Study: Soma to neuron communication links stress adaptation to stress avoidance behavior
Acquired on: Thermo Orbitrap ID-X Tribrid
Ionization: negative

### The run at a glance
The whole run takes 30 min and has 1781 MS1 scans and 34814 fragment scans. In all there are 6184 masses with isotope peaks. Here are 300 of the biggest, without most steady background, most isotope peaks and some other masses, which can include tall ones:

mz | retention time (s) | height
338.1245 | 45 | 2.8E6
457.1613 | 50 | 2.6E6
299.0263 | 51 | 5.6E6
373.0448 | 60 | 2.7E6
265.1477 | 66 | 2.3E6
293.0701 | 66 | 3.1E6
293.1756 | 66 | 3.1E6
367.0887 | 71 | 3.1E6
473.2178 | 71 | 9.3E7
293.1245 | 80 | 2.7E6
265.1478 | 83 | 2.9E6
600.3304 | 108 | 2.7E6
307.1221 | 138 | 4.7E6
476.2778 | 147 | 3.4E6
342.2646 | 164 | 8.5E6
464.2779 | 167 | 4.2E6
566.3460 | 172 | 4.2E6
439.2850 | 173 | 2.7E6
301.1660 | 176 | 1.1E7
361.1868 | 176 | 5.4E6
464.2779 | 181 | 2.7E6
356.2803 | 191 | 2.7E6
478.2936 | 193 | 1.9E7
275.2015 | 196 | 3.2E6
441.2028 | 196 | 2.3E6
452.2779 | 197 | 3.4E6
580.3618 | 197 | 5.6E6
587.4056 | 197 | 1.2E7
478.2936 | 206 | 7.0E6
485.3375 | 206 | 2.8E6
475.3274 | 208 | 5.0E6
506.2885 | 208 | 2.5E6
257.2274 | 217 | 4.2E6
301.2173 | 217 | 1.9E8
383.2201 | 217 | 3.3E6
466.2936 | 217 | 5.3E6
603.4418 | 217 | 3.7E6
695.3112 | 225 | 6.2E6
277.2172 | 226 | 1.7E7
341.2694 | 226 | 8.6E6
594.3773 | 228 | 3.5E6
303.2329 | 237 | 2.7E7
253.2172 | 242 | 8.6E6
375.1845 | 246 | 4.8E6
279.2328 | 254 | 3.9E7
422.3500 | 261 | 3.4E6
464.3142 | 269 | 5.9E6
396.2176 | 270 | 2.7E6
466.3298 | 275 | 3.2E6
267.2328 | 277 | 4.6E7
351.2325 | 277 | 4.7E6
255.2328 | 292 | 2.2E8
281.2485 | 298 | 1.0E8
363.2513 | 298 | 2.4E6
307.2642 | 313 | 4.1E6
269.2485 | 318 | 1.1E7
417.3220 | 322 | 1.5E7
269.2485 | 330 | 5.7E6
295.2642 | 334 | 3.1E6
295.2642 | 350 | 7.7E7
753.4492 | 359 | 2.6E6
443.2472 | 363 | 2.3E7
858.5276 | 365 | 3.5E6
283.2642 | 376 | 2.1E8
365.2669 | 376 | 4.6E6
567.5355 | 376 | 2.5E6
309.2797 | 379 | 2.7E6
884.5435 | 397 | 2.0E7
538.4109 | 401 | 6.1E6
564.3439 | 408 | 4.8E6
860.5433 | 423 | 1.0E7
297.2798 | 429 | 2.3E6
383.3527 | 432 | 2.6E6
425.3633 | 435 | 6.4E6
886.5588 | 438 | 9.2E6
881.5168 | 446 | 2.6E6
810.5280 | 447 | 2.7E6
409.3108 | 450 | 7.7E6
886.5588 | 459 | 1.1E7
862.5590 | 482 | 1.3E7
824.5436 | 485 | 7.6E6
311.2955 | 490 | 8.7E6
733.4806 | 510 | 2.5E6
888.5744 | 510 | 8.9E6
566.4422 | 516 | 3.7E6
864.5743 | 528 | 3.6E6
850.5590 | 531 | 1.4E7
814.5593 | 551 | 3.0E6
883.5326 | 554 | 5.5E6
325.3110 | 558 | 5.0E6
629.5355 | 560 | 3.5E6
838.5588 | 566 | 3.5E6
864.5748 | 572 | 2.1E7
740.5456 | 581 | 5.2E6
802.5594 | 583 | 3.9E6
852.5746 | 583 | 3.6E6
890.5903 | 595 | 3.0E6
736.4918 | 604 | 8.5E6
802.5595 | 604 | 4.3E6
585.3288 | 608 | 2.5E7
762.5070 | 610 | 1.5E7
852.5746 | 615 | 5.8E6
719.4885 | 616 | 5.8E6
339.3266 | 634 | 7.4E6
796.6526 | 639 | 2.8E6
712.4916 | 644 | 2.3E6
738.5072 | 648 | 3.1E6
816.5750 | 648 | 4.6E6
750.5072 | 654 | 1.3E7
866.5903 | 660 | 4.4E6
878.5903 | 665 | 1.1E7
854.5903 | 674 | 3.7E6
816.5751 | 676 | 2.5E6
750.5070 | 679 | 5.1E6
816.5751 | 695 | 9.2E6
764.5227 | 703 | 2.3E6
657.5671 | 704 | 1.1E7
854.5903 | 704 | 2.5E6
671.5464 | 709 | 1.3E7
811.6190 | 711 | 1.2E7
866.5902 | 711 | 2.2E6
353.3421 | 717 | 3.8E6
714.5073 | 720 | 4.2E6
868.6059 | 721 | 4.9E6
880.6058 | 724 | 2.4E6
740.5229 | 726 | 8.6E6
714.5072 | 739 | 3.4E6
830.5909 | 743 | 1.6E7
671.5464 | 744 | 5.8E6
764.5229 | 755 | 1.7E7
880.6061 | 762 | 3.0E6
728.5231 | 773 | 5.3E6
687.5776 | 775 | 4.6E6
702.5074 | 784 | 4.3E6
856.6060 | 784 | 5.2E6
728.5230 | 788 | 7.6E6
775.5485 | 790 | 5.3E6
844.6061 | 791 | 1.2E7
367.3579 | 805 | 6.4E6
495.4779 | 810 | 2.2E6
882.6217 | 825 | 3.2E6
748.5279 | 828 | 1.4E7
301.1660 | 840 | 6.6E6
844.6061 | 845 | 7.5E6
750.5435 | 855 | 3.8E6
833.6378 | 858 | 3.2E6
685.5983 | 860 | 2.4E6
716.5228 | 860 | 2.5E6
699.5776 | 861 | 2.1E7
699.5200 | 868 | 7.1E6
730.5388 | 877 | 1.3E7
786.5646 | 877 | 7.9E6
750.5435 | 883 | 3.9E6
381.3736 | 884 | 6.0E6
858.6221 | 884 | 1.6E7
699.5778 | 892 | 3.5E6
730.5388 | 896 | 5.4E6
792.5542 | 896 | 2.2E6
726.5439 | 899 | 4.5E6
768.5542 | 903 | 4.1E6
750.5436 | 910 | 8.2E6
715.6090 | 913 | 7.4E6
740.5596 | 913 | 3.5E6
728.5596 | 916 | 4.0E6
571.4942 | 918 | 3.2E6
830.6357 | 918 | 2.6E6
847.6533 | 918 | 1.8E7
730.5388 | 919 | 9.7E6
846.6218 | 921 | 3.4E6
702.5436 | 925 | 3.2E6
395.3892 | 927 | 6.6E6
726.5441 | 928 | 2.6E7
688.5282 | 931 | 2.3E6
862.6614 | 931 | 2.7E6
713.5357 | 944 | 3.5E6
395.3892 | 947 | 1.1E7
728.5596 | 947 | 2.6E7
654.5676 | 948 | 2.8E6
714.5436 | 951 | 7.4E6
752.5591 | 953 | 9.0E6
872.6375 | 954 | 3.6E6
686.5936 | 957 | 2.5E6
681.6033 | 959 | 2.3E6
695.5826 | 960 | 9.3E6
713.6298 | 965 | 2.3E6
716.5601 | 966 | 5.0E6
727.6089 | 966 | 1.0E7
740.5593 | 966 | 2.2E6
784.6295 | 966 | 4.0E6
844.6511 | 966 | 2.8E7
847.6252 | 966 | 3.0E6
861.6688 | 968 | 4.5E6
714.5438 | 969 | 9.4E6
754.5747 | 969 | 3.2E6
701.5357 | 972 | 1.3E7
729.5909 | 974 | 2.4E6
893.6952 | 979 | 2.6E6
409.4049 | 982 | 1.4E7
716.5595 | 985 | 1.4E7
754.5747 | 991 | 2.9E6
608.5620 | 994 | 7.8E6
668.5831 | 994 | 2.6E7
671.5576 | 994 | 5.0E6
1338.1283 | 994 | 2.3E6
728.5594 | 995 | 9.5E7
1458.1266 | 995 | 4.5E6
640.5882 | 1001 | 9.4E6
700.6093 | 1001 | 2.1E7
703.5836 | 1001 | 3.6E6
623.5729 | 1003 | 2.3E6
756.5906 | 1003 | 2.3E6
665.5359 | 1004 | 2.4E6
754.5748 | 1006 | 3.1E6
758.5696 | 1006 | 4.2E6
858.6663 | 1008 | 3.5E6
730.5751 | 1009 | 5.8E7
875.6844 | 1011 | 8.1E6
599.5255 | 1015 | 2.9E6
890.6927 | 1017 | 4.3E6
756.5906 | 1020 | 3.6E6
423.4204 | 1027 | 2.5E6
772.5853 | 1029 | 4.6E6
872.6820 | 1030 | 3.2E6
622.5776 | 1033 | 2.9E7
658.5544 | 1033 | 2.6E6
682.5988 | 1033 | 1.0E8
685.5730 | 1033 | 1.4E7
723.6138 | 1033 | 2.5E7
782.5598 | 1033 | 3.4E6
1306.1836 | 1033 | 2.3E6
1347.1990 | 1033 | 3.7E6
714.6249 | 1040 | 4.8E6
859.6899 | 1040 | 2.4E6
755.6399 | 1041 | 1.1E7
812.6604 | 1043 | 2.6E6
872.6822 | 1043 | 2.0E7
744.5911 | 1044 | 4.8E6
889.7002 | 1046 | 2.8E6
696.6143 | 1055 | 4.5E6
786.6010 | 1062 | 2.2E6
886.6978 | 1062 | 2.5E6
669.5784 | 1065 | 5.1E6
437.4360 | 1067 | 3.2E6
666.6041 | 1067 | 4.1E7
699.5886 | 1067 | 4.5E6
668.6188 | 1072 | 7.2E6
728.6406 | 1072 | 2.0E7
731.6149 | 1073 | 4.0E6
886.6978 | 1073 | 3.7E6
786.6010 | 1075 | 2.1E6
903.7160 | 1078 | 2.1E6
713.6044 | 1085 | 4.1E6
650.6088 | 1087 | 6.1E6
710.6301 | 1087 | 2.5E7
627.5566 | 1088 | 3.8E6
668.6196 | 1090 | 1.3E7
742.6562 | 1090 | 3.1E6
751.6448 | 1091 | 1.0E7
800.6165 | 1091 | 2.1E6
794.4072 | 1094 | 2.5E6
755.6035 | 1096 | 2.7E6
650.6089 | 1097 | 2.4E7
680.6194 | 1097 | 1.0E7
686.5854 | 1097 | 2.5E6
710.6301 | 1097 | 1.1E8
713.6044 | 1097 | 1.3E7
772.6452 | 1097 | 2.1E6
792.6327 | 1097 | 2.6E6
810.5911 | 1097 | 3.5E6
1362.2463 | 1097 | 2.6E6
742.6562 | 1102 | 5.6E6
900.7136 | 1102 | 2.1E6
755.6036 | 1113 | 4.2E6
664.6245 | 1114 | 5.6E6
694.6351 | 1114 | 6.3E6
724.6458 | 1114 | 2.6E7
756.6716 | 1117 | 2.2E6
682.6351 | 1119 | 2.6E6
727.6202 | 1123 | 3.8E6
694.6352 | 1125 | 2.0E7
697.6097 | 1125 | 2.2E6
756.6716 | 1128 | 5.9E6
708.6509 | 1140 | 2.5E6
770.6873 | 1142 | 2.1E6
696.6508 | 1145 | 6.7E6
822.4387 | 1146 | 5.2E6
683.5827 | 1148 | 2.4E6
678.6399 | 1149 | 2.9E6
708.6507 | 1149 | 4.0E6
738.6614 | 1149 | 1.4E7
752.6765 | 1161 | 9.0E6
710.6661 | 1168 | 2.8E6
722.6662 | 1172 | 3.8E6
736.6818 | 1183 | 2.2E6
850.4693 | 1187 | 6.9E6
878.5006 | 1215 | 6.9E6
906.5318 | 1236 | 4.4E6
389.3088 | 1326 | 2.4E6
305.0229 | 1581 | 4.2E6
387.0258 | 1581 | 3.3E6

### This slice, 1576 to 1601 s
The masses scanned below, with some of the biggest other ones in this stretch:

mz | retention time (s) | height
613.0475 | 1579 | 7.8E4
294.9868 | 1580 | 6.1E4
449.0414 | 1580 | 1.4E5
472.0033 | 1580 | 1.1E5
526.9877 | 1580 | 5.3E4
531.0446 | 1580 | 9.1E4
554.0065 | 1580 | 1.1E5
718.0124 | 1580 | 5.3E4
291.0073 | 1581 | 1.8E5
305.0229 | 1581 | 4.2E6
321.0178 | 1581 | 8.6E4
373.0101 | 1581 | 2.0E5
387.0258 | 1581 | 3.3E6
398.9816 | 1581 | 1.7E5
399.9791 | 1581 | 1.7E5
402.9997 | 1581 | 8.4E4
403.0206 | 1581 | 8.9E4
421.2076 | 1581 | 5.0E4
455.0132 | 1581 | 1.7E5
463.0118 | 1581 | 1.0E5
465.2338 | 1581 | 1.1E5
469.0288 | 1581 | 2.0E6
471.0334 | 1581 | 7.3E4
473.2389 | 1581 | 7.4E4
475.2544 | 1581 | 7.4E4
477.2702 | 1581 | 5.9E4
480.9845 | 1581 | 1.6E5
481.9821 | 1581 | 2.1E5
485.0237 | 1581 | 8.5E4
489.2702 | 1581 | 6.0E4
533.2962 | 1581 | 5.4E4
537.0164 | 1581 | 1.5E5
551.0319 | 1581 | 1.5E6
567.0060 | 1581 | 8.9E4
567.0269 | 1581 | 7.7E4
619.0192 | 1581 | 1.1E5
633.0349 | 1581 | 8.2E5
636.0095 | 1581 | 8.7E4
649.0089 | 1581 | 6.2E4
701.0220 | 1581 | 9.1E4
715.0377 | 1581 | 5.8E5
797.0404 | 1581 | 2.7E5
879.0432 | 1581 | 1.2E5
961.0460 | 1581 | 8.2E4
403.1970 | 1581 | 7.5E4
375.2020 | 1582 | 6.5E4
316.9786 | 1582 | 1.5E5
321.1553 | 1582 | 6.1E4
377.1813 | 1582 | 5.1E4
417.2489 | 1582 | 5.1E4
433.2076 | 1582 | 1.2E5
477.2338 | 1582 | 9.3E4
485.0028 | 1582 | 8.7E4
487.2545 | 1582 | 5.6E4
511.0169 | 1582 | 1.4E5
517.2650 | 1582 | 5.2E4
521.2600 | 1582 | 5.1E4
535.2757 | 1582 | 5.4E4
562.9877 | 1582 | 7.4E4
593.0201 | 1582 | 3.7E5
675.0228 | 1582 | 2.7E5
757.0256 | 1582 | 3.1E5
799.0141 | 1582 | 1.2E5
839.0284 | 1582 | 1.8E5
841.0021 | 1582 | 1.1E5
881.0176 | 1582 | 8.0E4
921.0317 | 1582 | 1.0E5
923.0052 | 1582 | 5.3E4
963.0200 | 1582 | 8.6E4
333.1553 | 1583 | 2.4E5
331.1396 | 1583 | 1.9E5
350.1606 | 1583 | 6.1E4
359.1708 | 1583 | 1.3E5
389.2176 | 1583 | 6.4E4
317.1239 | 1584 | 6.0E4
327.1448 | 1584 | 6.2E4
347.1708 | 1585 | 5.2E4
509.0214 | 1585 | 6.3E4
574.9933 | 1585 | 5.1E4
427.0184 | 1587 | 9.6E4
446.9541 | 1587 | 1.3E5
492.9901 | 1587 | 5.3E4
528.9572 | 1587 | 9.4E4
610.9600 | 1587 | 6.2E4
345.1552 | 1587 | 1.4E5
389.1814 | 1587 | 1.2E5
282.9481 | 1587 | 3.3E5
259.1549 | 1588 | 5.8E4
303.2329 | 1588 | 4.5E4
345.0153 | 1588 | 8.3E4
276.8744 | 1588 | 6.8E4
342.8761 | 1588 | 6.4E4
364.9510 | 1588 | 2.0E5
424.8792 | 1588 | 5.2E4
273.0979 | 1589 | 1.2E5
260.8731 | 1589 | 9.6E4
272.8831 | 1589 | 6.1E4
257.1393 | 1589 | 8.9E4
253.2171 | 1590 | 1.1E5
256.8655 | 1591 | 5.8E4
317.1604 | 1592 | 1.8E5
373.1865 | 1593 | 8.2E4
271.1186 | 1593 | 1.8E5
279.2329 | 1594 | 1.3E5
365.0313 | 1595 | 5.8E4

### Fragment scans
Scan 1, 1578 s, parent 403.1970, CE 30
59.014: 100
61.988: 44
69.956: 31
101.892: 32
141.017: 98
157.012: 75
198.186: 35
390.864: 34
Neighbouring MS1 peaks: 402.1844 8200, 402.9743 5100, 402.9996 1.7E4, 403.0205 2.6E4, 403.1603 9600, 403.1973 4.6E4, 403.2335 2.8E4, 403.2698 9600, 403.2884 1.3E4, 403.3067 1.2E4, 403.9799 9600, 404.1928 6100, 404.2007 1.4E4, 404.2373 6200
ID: Ion formula probably C19H31O9-. This ion alone may not settle the call. Some main peaks are unassigned, so the spectrum may be mixed. The spectrum may be mixed.

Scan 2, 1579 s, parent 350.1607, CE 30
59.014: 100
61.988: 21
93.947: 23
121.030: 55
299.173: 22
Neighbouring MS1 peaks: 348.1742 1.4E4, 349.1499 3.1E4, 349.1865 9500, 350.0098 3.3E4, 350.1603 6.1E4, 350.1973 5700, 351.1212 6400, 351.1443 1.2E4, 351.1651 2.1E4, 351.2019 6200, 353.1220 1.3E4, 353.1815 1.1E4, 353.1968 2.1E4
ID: Composition C18H24NO6-; not identified further.
Fragment ions: m/z 121.030 C7H5O2-; m/z 59.014 C2H3O2-

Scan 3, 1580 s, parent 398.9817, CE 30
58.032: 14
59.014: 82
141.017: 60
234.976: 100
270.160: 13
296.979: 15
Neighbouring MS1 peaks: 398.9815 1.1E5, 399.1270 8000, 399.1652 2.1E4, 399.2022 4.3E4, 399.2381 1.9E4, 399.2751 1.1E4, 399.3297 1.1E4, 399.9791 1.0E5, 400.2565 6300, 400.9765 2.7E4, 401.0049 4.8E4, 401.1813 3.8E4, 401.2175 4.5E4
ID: Formula: undetermined. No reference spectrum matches. The spectrum may be mixed.

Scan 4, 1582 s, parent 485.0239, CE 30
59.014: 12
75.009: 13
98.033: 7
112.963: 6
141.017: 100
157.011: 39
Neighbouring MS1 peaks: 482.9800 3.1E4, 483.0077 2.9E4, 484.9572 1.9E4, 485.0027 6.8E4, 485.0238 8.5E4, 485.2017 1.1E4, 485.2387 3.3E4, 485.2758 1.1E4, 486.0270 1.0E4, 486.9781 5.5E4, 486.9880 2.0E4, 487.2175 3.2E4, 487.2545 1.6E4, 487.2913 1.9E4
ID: Formula: undetermined. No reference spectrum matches. The spectrum may be mixed.

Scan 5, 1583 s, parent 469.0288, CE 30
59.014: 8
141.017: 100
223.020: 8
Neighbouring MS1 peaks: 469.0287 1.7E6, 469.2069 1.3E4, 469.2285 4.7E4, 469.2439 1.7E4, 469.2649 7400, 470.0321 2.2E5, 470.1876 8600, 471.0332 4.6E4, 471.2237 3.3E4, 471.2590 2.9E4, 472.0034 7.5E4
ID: Likely salt cluster ion: C12H18O12Na5-.

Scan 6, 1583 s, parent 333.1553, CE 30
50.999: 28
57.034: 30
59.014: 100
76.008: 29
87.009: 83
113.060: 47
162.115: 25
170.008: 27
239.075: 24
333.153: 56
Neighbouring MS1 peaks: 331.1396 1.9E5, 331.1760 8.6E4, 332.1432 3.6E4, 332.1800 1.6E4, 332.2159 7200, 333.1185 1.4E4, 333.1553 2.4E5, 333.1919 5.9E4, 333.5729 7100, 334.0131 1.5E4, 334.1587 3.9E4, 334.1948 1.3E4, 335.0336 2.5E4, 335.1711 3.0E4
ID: Ranked ion formulas (unconfirmed): C15H25O8-, score 0.89. Under C15H25O8-: assigned product ions: 113.060 C6H9O2-, 87.009 C3H3O3-, 59.014 C2H3O2-, 57.034 C3H5O-. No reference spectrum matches.

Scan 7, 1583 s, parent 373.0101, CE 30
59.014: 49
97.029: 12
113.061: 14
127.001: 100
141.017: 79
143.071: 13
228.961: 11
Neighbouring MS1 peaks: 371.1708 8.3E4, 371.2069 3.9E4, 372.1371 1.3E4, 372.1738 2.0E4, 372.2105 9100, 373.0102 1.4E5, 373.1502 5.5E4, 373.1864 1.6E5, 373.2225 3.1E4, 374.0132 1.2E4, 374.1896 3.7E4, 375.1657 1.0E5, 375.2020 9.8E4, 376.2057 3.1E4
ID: Formula: undetermined. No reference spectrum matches. The spectrum may be mixed.

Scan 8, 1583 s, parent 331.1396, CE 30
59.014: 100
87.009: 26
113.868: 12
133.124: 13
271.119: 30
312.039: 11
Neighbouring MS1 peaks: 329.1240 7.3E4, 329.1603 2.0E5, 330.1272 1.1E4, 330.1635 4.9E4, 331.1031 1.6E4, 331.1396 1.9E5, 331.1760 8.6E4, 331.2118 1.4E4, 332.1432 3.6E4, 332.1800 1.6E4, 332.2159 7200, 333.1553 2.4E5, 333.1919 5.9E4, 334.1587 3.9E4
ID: Composition C15H23O8-; not identified further.
Fragment ions: m/z 271.119 C13H19O6- loss of C2H4O2; m/z 133.124 C7H17O2- loss of C8H6O6; m/z 87.009 C3H3O3-; m/z 59.014 C2H3O2-

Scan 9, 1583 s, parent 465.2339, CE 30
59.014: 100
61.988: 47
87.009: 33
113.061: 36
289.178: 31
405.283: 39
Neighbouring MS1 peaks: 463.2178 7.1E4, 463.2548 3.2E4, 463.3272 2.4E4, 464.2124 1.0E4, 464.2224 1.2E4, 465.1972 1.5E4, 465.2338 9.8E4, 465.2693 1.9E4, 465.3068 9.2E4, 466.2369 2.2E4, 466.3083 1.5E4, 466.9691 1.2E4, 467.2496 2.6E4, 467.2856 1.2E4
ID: Ion formula probably C21H37O11-. A better scan would help confirm this. The spectrum may be mixed.
Fragment ions: m/z 113.061 C6H9O2-; m/z 87.009 C3H3O3-; m/z 59.014 C2H3O2-

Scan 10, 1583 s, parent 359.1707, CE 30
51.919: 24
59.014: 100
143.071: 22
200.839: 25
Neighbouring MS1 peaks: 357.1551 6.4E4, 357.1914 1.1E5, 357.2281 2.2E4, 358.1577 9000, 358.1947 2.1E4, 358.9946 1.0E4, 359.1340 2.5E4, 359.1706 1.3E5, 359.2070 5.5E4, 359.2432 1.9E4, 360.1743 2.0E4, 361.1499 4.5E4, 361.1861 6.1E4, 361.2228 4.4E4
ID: Ion formula probably C17H27O8-.
Fragment ions: m/z 143.071 C7H11O3-; m/z 59.014 C2H3O2-

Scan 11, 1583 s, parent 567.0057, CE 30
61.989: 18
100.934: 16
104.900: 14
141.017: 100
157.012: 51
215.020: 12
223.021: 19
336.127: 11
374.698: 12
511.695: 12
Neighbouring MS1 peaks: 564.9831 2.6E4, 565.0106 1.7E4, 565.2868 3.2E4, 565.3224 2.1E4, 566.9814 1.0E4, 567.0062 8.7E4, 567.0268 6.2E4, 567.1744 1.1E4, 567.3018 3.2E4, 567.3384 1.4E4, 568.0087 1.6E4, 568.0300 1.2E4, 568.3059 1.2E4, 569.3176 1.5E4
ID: Likely salt cluster ion: C14H21O14Na5K-. The spectrum may be mixed.

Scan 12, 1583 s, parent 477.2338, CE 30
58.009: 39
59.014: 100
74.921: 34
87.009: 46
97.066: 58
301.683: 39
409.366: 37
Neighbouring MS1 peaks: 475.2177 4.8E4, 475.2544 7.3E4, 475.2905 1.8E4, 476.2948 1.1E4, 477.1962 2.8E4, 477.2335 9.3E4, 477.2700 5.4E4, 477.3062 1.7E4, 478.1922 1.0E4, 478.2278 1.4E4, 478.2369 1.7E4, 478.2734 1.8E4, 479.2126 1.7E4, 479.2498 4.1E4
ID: Ion formula probably C22H37O11-. The spectrum may be mixed.
Fragment ions: m/z 97.066 C6H9O-; m/z 87.009 C3H3O3-; m/z 59.014 C2H3O2-

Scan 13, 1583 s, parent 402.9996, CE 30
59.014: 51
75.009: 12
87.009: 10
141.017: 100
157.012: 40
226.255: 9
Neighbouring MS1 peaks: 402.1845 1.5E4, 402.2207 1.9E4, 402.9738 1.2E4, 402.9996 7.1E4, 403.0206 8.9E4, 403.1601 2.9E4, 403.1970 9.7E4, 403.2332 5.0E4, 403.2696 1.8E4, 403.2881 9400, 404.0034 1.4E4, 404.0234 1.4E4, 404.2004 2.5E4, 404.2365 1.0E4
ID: Likely salt cluster ion: C10H15O10Na3K-. The spectrum may be mixed.

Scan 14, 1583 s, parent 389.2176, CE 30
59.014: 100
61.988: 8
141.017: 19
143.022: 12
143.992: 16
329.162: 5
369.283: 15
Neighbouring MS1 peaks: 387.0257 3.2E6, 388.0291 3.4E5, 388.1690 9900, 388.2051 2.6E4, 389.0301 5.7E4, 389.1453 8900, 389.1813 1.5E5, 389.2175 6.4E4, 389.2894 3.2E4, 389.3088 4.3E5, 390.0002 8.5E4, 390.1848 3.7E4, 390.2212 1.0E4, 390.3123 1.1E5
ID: Ion formula probably C19H33O8-. A better scan would help confirm this. The spectrum may be mixed.
Fragment ions: m/z 59.014 C2H3O2-

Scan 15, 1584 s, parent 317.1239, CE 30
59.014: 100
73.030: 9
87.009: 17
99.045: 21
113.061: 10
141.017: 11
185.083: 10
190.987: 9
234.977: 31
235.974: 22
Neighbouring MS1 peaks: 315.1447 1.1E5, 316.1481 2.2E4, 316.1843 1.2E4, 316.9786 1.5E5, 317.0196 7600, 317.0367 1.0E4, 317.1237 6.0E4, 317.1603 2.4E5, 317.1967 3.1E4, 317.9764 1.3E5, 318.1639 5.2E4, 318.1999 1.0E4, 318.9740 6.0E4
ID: Composition C14H21O8-; not identified further. A better scan would help confirm this. The spectrum may be mixed.
Fragment ions: m/z 113.061 C6H9O2-; m/z 99.045 C5H7O2-; m/z 87.009 C3H3O3-; m/z 73.030 C3H5O2-; m/z 59.014 C2H3O2-

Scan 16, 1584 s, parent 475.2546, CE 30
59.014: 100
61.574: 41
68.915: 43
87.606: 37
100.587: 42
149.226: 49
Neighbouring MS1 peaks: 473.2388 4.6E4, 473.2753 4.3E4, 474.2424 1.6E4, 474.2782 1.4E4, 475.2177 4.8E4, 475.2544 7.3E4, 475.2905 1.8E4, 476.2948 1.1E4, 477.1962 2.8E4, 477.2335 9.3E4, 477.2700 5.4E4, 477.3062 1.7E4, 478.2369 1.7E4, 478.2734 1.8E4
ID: Ion formula probably C23H39O10-. This ion alone may not settle the call. Some main peaks are unassigned, so the spectrum may be mixed.

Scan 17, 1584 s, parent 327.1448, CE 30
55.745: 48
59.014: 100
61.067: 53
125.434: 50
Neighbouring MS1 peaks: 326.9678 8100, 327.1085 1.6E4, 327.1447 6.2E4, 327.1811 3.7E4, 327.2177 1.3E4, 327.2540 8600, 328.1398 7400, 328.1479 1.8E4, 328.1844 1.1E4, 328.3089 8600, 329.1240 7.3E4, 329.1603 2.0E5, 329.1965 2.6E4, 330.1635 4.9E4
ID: Ion formula probably C16H23O7-. A better scan would help confirm this. The spectrum may be mixed.
Fragment ions: m/z 61.067 C3H9O-; m/z 59.014 C2H3O2-

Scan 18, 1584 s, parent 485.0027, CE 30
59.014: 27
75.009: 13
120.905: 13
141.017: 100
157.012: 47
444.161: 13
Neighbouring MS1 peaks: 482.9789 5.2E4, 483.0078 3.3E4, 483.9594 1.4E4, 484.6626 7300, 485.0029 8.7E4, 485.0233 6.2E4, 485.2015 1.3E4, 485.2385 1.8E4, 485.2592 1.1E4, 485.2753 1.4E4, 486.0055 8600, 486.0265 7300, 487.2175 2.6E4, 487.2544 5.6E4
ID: Likely salt cluster ion: C10H18O14PNa4-. The spectrum may be mixed.

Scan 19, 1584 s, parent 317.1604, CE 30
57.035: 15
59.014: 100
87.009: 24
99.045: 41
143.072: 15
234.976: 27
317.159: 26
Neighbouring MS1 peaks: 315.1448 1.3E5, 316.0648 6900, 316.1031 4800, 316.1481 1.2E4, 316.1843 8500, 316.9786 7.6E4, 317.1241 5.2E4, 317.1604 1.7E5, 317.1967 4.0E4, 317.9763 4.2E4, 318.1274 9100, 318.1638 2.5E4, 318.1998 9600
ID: Composition C15H25O7-; not identified further.
Fragment ions: m/z 317.159 C15H25O7- (precursor); m/z 143.072 C7H11O3- loss of C8H14O4; m/z 99.045 C5H7O2-; m/z 87.009 C3H3O3-; m/z 59.014 C2H3O2-; m/z 57.035 C3H5O-

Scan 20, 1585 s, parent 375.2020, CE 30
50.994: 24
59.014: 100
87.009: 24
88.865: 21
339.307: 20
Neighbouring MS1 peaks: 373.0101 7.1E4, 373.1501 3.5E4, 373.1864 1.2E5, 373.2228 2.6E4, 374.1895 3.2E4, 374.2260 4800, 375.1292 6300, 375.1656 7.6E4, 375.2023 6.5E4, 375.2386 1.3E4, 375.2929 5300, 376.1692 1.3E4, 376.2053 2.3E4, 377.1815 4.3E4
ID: Composition C18H31O8-; not identified further.
Fragment ions: m/z 87.009 C3H3O3-; m/z 59.014 C2H3O2-

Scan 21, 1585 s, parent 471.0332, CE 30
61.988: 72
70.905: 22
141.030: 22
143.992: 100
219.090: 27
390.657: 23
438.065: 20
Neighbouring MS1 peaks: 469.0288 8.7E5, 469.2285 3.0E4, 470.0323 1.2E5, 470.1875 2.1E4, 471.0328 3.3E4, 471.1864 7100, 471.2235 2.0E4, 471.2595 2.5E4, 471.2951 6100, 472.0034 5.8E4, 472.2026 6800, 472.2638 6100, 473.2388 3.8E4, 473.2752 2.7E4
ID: Ranked ion formulas (unconfirmed): C12H17N4O12P2-, score 0.09. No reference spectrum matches. The spectrum may be mixed.

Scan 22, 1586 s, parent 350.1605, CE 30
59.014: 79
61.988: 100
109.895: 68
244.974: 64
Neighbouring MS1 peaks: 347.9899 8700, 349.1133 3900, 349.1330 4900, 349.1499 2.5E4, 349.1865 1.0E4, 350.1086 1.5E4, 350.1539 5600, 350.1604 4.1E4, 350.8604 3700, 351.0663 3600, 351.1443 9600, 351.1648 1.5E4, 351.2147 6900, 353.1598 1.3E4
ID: Composition C18H24NO6-; not identified further.
Fragment ions: m/z 59.014 C2H3O2-

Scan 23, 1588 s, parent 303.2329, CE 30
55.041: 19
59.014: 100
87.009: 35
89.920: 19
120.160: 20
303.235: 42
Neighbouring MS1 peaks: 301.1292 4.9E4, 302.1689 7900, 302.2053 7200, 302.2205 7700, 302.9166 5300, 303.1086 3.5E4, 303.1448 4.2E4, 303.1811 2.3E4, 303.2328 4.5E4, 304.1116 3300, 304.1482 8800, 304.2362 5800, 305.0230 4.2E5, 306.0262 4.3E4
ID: Composition C20H31O2-; not identified further. A better scan would help confirm this. The spectrum may be mixed.
Fragment ions: m/z 303.235 C20H31O2- (precursor); m/z 59.014 C2H3O2-

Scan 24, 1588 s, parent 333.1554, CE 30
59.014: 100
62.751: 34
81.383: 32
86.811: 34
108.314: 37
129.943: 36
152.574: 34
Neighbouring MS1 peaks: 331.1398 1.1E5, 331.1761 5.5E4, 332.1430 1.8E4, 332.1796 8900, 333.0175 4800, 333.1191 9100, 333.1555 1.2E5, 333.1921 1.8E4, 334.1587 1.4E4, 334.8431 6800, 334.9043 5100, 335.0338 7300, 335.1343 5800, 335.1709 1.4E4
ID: Composition C15H25O8-; not identified further. A better scan would help confirm this. Some main peaks are unassigned, so the spectrum may be mixed.

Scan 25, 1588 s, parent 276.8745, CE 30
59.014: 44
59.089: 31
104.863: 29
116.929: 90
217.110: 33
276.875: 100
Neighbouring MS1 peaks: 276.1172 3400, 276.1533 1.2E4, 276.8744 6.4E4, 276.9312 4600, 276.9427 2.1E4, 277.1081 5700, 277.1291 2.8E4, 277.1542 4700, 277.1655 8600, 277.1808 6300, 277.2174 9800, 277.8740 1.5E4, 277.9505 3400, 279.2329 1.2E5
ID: Likely inorganic or metal-containing ion. A better scan would help confirm this. The spectrum may be mixed.

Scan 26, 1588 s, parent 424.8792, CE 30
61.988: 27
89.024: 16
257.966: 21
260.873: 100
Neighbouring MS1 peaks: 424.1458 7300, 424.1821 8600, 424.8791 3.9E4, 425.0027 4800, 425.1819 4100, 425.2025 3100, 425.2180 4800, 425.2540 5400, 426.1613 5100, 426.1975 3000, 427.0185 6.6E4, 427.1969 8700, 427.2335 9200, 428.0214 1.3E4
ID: Likely inorganic or metal-containing ion.

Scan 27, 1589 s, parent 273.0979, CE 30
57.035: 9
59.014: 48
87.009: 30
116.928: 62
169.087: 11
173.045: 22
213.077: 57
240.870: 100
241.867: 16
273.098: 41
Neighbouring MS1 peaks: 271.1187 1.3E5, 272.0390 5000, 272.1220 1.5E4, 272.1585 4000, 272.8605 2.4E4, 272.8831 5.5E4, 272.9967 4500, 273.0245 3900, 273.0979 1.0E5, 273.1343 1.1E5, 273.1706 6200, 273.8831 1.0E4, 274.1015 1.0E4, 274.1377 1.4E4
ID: Ion formula probably C12H17O7-. The spectrum may be mixed.

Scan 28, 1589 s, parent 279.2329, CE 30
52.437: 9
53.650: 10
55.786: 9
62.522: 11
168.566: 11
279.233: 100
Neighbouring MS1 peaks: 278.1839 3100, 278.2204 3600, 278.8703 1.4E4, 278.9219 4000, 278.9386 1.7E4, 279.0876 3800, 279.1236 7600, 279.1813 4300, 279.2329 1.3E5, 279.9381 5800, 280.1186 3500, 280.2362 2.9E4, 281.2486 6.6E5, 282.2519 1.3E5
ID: Composition C18H31O2-; not identified further. A better scan would help confirm this.

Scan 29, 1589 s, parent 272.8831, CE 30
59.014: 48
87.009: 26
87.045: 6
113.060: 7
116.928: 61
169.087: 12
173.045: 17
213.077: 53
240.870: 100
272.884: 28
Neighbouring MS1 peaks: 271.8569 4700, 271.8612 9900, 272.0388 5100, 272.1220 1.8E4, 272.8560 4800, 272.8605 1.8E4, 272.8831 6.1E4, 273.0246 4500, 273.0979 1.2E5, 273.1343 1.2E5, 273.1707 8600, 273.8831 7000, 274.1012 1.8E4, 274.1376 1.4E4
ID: Formula: undetermined. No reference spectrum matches. The spectrum may be mixed.

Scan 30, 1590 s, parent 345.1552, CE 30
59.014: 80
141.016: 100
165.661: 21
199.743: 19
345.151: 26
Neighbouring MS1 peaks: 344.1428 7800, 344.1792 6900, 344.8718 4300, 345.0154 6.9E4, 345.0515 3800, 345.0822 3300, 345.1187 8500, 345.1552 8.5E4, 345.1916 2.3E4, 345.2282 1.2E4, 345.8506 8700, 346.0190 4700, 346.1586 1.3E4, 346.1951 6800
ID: Composition C16H25O8-; not identified further. A better scan would help confirm this. Some main peaks are unassigned, so the spectrum may be mixed. The spectrum may be mixed.

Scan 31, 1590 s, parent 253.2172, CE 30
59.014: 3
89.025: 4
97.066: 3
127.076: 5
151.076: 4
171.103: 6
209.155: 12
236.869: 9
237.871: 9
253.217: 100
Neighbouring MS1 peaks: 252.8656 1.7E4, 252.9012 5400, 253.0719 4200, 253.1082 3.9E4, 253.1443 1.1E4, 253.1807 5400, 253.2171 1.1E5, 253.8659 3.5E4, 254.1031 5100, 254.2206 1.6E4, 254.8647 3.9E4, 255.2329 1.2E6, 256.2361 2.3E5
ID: Composition C16H29O2-; not identified further. The spectrum may be mixed.

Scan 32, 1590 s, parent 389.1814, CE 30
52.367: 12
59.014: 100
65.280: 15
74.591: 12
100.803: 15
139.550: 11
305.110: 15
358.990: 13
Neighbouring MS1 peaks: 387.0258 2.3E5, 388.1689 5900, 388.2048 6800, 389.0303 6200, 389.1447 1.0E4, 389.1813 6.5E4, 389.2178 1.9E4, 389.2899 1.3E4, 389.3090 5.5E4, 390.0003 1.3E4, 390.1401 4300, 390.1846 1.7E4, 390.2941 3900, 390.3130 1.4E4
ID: Ion formula probably C18H29O9-. The spectrum may be mixed.
Fragment ions: m/z 59.014 C2H3O2-

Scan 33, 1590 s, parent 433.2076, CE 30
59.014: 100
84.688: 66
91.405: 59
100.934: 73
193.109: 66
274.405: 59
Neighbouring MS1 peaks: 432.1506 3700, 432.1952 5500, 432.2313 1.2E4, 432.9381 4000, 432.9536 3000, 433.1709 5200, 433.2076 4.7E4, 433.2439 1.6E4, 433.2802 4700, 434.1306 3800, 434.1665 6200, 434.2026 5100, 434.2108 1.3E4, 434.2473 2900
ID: Ion formula probably C20H33O10-. Some main peaks are unassigned, so the spectrum may be mixed.

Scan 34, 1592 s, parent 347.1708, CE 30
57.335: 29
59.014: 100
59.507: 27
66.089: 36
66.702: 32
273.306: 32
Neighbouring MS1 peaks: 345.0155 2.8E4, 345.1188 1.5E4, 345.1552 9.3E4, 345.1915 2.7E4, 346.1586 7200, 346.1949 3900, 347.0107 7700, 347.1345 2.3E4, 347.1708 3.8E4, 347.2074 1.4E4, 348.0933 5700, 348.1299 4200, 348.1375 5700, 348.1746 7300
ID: Ion formula probably C16H27O8-. Some main peaks are unassigned, so the spectrum may be mixed. The spectrum may be mixed.

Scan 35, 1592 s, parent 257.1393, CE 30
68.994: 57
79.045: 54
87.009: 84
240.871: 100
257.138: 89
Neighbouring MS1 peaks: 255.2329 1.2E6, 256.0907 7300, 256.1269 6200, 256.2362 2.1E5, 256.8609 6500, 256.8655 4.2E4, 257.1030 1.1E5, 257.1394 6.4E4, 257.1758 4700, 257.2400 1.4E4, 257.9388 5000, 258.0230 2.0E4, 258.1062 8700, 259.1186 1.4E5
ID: Composition C13H21O5-; not identified further. A better scan would help confirm this. The spectrum may be mixed.

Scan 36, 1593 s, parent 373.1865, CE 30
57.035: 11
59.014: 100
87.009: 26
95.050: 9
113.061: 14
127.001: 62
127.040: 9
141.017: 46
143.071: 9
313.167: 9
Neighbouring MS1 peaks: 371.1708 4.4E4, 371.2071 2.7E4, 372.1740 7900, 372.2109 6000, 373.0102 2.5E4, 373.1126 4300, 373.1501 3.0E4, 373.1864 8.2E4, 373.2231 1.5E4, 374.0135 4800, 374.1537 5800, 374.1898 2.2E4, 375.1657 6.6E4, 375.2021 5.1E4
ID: Composition C18H29O8-; not identified further.
Fragment ions: m/z 313.167 C16H25O6- loss of C2H4O2; m/z 143.071 C7H11O3-; m/z 127.040 C6H7O3-; m/z 113.061 C6H9O2-; m/z 95.050 C6H7O-; m/z 87.009 C3H3O3-; m/z 59.014 C2H3O2-; m/z 57.035 C3H5O-

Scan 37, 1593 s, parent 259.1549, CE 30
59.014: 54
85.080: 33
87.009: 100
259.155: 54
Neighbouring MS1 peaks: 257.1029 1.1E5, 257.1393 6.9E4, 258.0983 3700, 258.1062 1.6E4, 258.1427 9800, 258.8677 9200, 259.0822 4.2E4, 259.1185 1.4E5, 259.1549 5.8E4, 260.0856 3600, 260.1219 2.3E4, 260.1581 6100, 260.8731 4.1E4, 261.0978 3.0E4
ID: Composition C13H23O5-; not identified further.
Fragment ions: m/z 259.155 C13H23O5- (precursor); m/z 87.009 C3H3O3- loss of C10H20O2; m/z 59.014 C2H3O2-

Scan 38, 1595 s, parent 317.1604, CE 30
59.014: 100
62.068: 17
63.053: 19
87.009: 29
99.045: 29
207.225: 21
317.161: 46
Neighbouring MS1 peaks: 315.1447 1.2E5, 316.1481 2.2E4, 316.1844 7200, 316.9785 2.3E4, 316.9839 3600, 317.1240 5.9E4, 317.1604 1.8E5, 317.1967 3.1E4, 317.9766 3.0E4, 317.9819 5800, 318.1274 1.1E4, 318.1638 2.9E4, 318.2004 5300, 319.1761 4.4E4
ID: Composition C15H25O7-; not identified further.
Fragment ions: m/z 317.161 C15H25O7- (precursor); m/z 99.045 C5H7O2-; m/z 87.009 C3H3O3-; m/z 59.014 C2H3O2-

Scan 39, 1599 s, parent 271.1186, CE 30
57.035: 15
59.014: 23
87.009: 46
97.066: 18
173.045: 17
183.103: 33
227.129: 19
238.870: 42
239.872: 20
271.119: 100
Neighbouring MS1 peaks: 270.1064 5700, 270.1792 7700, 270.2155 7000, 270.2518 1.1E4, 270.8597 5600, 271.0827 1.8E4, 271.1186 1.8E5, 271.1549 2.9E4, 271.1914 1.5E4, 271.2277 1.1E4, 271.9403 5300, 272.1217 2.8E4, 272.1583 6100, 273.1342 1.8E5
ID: Composition C13H19O6-; not identified further. This ion alone may not settle the call.
Fragment ions: m/z 271.119 C13H19O6- (precursor); m/z 227.129 C12H19O4- loss of CO2; m/z 183.103 C10H15O3- loss of C3H4O3; m/z 173.045 C7H9O5- loss of C6H10O; m/z 97.066 C6H9O- loss of C7H10O5; m/z 87.009 C3H3O3- loss of C10H16O3; m/z 59.014 C2H3O2-; m/z 57.035 C3H5O-

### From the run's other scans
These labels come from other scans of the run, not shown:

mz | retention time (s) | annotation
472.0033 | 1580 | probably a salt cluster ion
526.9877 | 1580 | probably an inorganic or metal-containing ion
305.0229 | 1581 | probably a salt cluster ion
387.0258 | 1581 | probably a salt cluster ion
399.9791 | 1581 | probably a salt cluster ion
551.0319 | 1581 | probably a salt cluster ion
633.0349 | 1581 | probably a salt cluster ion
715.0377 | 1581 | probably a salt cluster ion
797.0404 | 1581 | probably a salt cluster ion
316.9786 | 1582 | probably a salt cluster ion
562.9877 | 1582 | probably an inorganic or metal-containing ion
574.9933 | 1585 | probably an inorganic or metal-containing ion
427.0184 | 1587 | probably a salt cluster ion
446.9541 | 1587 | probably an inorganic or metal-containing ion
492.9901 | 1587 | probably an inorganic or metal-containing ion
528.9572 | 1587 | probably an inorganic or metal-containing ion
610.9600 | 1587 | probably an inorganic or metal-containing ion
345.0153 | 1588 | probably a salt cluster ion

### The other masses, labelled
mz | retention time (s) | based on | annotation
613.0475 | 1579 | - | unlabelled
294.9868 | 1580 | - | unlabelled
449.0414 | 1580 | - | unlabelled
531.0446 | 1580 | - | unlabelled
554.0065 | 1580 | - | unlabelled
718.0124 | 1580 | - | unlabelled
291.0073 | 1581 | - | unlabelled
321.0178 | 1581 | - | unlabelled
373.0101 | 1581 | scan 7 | unlabelled
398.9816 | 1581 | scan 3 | unlabelled
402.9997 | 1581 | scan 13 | probably a salt cluster ion
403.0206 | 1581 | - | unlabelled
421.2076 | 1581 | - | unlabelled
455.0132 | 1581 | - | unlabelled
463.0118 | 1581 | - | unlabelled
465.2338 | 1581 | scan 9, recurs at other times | tentatively C21H37O11- (the spectrum may be mixed) (perhaps background, or a peak's tail)
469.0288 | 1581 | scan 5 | probably a salt cluster ion
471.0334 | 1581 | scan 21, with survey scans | probably an isotope peak of 469.0288
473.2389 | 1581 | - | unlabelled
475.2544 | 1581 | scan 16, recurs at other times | tentatively C23H39O10- (the spectrum may be mixed) (perhaps background, or a peak's tail)
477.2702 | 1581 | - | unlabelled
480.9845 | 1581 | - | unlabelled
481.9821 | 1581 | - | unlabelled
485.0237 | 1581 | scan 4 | unlabelled
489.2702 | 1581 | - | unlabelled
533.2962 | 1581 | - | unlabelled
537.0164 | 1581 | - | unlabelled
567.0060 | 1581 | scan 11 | probably a salt cluster ion
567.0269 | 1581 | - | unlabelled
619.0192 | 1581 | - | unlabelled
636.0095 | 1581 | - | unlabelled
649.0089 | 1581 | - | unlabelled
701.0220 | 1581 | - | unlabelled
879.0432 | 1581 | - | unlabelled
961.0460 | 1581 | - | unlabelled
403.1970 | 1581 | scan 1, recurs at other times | tentatively C19H31O9- (the spectrum may be mixed) (perhaps background, or a peak's tail)
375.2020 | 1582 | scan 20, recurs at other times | C18H31O8- (perhaps background, or a peak's tail)
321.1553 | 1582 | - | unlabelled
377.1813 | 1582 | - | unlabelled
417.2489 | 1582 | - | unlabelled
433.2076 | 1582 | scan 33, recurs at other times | tentatively C20H33O10- (the spectrum may be mixed) (perhaps background, or a peak's tail)
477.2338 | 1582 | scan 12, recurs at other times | tentatively C22H37O11- (the spectrum may be mixed) (perhaps background, or a peak's tail)
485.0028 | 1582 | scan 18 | probably a salt cluster ion
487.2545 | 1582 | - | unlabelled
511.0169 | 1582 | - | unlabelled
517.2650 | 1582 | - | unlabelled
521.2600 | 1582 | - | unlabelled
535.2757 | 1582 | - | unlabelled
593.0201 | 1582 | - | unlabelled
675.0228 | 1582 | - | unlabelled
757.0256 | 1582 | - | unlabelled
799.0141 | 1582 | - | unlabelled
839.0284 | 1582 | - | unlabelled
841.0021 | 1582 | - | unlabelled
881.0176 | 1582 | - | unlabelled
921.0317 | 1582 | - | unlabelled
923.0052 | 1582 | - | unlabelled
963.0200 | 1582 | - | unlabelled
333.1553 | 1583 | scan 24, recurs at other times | probably C15H25O8- (the spectrum may be mixed) (perhaps background, or a peak's tail)
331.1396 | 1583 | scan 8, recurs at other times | C15H23O8- (perhaps background, or a peak's tail)
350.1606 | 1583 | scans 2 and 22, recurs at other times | C18H24NO6- (perhaps background, or a peak's tail)
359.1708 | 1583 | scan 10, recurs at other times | tentatively C17H27O8- (perhaps background, or a peak's tail)
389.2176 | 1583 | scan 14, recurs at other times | tentatively C19H33O8- (the spectrum may be mixed) (perhaps background, or a peak's tail)
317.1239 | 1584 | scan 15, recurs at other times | probably C14H21O8- (the spectrum may be mixed) (perhaps background, or a peak's tail)
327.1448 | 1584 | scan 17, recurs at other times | tentatively C16H23O7- (the spectrum may be mixed) (perhaps background, or a peak's tail)
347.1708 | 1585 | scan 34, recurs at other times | tentatively C16H27O8- (the spectrum may be mixed) (perhaps background, or a peak's tail)
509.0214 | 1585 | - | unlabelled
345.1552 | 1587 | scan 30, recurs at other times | probably C16H25O8- (the spectrum may be mixed) (perhaps background, or a peak's tail)
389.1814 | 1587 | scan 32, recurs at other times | tentatively C18H29O9- (the spectrum may be mixed) (perhaps background, or a peak's tail)
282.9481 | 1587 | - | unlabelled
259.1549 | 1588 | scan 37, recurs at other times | C13H23O5- (perhaps background, or a peak's tail)
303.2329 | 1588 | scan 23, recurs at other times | probably C20H31O2- (the spectrum may be mixed) (perhaps background, or a peak's tail)
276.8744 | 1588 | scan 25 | probably an inorganic or metal-containing ion
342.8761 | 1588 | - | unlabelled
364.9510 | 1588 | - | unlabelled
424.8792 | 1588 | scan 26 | probably an inorganic or metal-containing ion
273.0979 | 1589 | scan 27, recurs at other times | tentatively C12H17O7- (the spectrum may be mixed) (perhaps background, or a peak's tail)
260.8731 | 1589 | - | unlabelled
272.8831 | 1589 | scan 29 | unlabelled
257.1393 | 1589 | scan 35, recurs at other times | probably C13H21O5- (the spectrum may be mixed) (perhaps background, or a peak's tail)
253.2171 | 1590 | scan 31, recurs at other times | probably C16H29O2- (the spectrum may be mixed) (perhaps background, or a peak's tail)
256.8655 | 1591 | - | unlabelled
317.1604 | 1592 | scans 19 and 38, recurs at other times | C15H25O7- (perhaps background, or a peak's tail)
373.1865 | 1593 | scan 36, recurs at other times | C18H29O8- (perhaps background, or a peak's tail)
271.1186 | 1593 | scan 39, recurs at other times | probably C13H19O6- (perhaps background, or a peak's tail)
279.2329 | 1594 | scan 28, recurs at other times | probably C18H31O2- (perhaps background, or a peak's tail)
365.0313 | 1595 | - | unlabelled